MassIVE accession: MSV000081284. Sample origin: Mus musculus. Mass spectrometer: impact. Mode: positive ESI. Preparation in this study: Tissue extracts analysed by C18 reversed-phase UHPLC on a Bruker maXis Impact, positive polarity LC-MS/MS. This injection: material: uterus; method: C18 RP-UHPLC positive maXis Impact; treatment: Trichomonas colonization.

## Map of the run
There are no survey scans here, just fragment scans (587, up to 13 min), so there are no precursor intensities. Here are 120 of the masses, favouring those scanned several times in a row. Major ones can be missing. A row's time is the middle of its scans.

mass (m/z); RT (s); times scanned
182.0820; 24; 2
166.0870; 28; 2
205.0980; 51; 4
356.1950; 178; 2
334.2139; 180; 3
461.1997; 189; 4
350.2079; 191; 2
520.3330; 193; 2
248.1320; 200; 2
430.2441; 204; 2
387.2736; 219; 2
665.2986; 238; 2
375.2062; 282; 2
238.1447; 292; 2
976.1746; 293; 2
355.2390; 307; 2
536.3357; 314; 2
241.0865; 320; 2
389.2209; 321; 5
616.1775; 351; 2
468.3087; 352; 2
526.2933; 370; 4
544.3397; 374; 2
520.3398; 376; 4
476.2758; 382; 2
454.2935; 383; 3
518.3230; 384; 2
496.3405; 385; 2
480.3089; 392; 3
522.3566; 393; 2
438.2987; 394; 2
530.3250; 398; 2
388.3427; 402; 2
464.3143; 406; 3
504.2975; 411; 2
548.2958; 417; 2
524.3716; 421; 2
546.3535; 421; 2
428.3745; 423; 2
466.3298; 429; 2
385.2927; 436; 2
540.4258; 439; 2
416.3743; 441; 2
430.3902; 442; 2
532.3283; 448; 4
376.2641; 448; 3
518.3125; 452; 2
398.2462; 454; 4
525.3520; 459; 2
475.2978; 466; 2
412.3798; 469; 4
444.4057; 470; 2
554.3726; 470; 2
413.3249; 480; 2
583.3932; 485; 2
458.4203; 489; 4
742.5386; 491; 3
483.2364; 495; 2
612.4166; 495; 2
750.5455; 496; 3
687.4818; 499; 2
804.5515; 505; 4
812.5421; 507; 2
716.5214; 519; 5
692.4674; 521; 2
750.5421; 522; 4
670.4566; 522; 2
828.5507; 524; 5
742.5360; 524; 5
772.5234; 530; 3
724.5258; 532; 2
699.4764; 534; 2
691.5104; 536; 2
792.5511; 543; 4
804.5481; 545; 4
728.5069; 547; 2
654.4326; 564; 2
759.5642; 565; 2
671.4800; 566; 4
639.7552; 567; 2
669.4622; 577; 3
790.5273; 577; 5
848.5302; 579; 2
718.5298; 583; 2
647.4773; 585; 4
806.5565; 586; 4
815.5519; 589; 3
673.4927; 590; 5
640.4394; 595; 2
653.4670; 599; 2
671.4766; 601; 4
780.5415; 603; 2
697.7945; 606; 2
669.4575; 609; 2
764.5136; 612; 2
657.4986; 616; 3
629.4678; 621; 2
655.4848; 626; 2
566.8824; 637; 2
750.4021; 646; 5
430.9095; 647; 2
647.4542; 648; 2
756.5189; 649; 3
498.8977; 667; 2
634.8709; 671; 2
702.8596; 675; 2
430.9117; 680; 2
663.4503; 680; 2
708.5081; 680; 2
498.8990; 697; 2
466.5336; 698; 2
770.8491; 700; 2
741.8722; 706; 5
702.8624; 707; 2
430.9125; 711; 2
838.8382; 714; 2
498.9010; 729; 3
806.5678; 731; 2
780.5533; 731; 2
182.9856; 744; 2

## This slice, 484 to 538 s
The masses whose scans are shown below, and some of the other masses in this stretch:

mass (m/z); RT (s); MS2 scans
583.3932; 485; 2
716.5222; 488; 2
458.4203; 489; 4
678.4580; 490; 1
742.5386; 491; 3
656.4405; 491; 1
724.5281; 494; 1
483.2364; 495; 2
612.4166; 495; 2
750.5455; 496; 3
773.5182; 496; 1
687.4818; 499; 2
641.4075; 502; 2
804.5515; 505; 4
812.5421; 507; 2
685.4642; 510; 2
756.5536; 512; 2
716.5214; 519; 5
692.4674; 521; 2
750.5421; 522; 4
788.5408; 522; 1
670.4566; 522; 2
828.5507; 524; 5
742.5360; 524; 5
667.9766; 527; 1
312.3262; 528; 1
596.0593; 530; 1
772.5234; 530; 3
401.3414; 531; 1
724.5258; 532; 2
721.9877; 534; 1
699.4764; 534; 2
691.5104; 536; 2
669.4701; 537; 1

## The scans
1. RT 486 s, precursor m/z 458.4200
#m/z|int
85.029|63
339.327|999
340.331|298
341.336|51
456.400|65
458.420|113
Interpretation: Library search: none. Formula candidates: C27H56NO4+, score 0.20. Low-mass fragments fit 85.029 C4H5O2+.

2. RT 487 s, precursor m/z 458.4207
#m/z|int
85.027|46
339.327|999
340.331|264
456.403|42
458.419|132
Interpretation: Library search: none. Formula candidates: C27H56NO4+, score 0.26.

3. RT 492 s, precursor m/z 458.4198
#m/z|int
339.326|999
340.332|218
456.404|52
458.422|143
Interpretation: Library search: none. Formula candidates: C27H56NO4+, score 0.26.

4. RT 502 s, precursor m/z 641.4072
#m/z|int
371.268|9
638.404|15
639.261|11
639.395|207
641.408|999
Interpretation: Tentative composition C36H58NaO8+. This scan alone may not settle the call.

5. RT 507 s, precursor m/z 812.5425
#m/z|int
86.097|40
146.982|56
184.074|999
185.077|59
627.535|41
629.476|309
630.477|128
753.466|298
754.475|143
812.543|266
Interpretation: Tentative composition C42H80NNaO10P+. Estimated probability 0.62. Likely class: Glycerophospholipids.
Assigned peaks:
812.543: C42H80NNaO10P+ precursor
754.475: C39H72NaO10P+•
753.466: C39H71NaO10P+ loss of C3H9N
146.982: C2H5NaO4P+
86.097: C5H12N+

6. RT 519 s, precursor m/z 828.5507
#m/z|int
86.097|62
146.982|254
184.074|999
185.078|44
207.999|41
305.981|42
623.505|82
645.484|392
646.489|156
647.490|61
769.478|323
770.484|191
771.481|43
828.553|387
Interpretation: Tentative composition C46H80NNaO8P+. Estimated probability 0.89. Likely class: Glycerophospholipids.
Assigned peaks:
828.553: C46H80NNaO8P+ precursor
770.484: C43H72NaO8P+•
769.478: C43H71NaO8P+ loss of C3H9N
207.999: C3H8NNaO6P+
146.982: C2H5NaO4P+
86.097: C5H12N+

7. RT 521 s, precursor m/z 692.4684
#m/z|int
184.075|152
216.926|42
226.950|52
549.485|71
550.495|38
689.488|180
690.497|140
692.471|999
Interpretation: Tentative composition C39H67NO7P+. This scan alone may not settle the call.

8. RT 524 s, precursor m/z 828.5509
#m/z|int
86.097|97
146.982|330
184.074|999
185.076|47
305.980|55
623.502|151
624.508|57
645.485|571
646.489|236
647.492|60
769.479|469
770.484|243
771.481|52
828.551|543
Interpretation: Tentative composition C46H80NNaO8P+. Estimated probability 0.89. Likely class: Glycerophospholipids.
Assigned peaks:
828.551: C46H80NNaO8P+ precursor
769.479: C43H71NaO8P+ loss of C3H9N
624.508: C35H72NNaO4P+
146.982: C2H5NaO4P+
86.097: C5H12N+

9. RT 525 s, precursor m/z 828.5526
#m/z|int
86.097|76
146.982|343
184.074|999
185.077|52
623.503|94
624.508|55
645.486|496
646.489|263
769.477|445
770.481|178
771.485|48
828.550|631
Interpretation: Tentative composition C46H80NNaO8P+. Estimated probability 0.89. Likely class: Glycerophospholipids.
Assigned peaks:
828.550: C46H80NNaO8P+ precursor
769.477: C43H71NaO8P+ loss of C3H9N
624.508: C35H72NNaO4P+
146.982: C2H5NaO4P+
86.097: C5H12N+

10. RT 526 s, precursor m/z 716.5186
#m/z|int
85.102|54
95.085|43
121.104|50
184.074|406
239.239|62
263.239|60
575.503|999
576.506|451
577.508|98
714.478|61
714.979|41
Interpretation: The ion is C39H75NO8P+. Estimated probability 1.00. Likely class: Glycerophospholipids.
Assigned peaks:
575.503: C37H67O4+ loss of C2H8NO4P
263.239: C18H31O+
184.074: C5H15NO4P+
85.102: C6H13+

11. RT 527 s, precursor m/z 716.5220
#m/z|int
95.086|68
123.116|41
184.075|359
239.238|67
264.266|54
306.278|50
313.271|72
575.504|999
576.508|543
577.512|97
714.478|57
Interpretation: The ion is C39H75NO8P+. Estimated probability 1.00. Likely class: Glycerophospholipids.
Assigned peaks:
575.504: C37H67O4+ loss of C2H8NO4P
239.238: C16H31O+
184.075: C5H15NO4P+
95.086: C7H11+

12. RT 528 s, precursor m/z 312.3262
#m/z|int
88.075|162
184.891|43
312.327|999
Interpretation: The ion is C20H42NO+. This scan alone may not settle the call.

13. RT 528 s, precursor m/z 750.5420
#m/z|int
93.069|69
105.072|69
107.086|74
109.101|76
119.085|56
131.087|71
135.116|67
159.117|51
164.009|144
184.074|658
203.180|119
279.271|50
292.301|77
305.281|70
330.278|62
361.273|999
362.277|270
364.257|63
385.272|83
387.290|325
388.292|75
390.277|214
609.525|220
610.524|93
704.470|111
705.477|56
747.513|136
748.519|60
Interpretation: The ion is C43H77NO7P+. Estimated probability 0.99. Likely class: Glycerophospholipids.
Assigned peaks:
610.524: C40H68NO3+ loss of C3H9O4P
390.277: C20H41NO4P+
387.290: C25H39O3+
385.272: C18H42O6P+
361.273: C23H37O3+
292.301: C20H38N+
203.180: C15H23+
184.074: C5H15NO4P+
159.117: C12H15+
131.087: C10H11+
119.085: C9H11+
109.101: C8H13+
107.086: C8H11+
93.069: C7H9+

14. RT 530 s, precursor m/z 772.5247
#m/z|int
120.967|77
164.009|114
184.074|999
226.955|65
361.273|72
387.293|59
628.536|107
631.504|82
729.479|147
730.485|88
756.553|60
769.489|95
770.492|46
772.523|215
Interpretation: The ion is C43H76NNaO7P+. Estimated probability 0.95. Likely class: Glycerophospholipids. Another ion of the same compound would help confirm this.
Assigned peaks:
772.523: C43H76NNaO7P+ precursor
730.485: C40H70NNaO7P+ loss of C3H6
164.009: C2H8NNaO4P+

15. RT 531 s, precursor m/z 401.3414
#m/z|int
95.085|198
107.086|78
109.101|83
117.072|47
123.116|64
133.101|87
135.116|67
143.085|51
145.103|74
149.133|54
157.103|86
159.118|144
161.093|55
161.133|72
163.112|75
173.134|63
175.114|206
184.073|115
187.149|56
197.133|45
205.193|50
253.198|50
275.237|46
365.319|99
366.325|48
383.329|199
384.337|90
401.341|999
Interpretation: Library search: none. Formula: undetermined. Neutral losses: 2 H2O to 365.319. Low-mass fragments fit 161.133 C12H17+, 159.118 C12H15+, 149.133 C11H17+, 143.085 C11H11+, 135.116 C10H15+, 133.101 C10H13+, 109.101 C8H13+, 107.086 C8H11+, 95.085 C7H11+.

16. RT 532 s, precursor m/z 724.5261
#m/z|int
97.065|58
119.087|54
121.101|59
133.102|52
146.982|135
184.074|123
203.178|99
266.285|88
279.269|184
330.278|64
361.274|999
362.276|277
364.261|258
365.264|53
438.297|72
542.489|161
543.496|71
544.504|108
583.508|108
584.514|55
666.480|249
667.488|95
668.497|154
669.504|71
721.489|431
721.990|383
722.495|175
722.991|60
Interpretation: The ion is C41H75NO7P+. Estimated probability 0.97. Likely class: Glycerophospholipids. This scan alone may not settle the call.
Assigned peaks:
583.508: C39H67O3+ loss of C2H8NO4P
438.297: C21H45NO6P+
364.261: C18H39NO4P+
361.274: C23H37O3+
279.269: C19H35O+
266.285: C18H36N+
184.074: C5H15NO4P+
133.102: C10H13+
121.101: C9H13+
97.065: C6H9O+

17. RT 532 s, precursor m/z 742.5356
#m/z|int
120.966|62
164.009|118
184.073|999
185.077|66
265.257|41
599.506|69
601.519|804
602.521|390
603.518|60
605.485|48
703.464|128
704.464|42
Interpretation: The ion is C41H77NO8P+. Estimated probability 0.99. Likely class: Glycerophospholipids.
Assigned peaks:
601.519: C39H69O4+ loss of C2H8NO4P
599.506: C39H67O4+
184.073: C5H15NO4P+

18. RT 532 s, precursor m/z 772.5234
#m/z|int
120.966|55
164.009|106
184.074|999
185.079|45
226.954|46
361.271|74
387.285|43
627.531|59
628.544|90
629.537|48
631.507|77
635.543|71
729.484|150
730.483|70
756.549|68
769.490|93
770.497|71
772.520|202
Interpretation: Tentative composition C43H76NNaO7P+. Estimated probability 0.86. Likely class: Glycerophospholipids. Another ion of the same compound would help confirm this.
Assigned peaks:
772.520: C43H76NNaO7P+ precursor
730.483: C40H70NNaO7P+ loss of C3H6
729.484: C41H71NaO7P+ loss of C2H5N
361.271: C21H38NaO3+
164.009: C2H8NNaO4P+

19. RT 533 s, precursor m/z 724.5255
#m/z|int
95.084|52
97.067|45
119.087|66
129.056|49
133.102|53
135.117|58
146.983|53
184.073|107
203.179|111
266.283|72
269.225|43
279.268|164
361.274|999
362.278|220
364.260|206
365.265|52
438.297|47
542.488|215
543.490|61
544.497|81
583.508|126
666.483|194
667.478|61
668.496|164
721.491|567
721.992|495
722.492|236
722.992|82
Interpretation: The ion is C41H75NO7P+. This scan alone may not settle the call.

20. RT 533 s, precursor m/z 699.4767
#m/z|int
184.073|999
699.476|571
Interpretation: Tentative composition C37H68N2O8P+.
Assigned peaks:
699.476: C37H68N2O8P+ precursor
184.073: C5H15NO4P+

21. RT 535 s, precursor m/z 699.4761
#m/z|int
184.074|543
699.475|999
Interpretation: Tentative composition C37H68N2O8P+.
Assigned peaks:
699.475: C37H68N2O8P+ precursor
184.074: C5H15NO4P+

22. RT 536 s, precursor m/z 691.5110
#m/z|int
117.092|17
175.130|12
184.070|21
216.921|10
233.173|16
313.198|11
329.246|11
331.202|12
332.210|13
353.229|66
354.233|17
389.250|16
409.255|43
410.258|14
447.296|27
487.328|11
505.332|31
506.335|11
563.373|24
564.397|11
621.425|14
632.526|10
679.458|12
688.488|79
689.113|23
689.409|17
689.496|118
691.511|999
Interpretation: Tentative composition C39H72NaO8+. This scan alone may not settle the call.

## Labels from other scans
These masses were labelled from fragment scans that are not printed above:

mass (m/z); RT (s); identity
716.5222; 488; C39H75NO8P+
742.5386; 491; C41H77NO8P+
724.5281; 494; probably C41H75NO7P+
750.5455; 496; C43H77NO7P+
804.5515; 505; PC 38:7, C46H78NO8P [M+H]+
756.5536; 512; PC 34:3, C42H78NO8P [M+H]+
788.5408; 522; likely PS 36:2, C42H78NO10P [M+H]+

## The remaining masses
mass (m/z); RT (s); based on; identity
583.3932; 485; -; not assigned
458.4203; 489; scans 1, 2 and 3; not assigned
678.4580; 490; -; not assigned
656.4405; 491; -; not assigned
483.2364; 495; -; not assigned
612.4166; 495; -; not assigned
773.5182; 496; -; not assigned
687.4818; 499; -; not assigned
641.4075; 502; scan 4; tentatively C36H58NaO8+
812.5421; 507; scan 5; tentatively C42H80NNaO10P+
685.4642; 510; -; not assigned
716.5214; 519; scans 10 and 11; C39H75NO8P+
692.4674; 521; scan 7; tentatively C39H67NO7P+
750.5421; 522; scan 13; C43H77NO7P+
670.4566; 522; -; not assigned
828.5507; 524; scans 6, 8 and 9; tentatively C46H80NNaO8P+
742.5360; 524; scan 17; C41H77NO8P+
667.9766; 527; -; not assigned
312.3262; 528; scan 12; probably C20H42NO+
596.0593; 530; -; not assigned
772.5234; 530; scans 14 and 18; probably C43H76NNaO7P+
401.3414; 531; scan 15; not assigned
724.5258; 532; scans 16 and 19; probably C41H75NO7P+
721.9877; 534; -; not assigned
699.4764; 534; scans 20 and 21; tentatively C37H68N2O8P+
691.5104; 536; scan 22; tentatively C39H72NaO8+
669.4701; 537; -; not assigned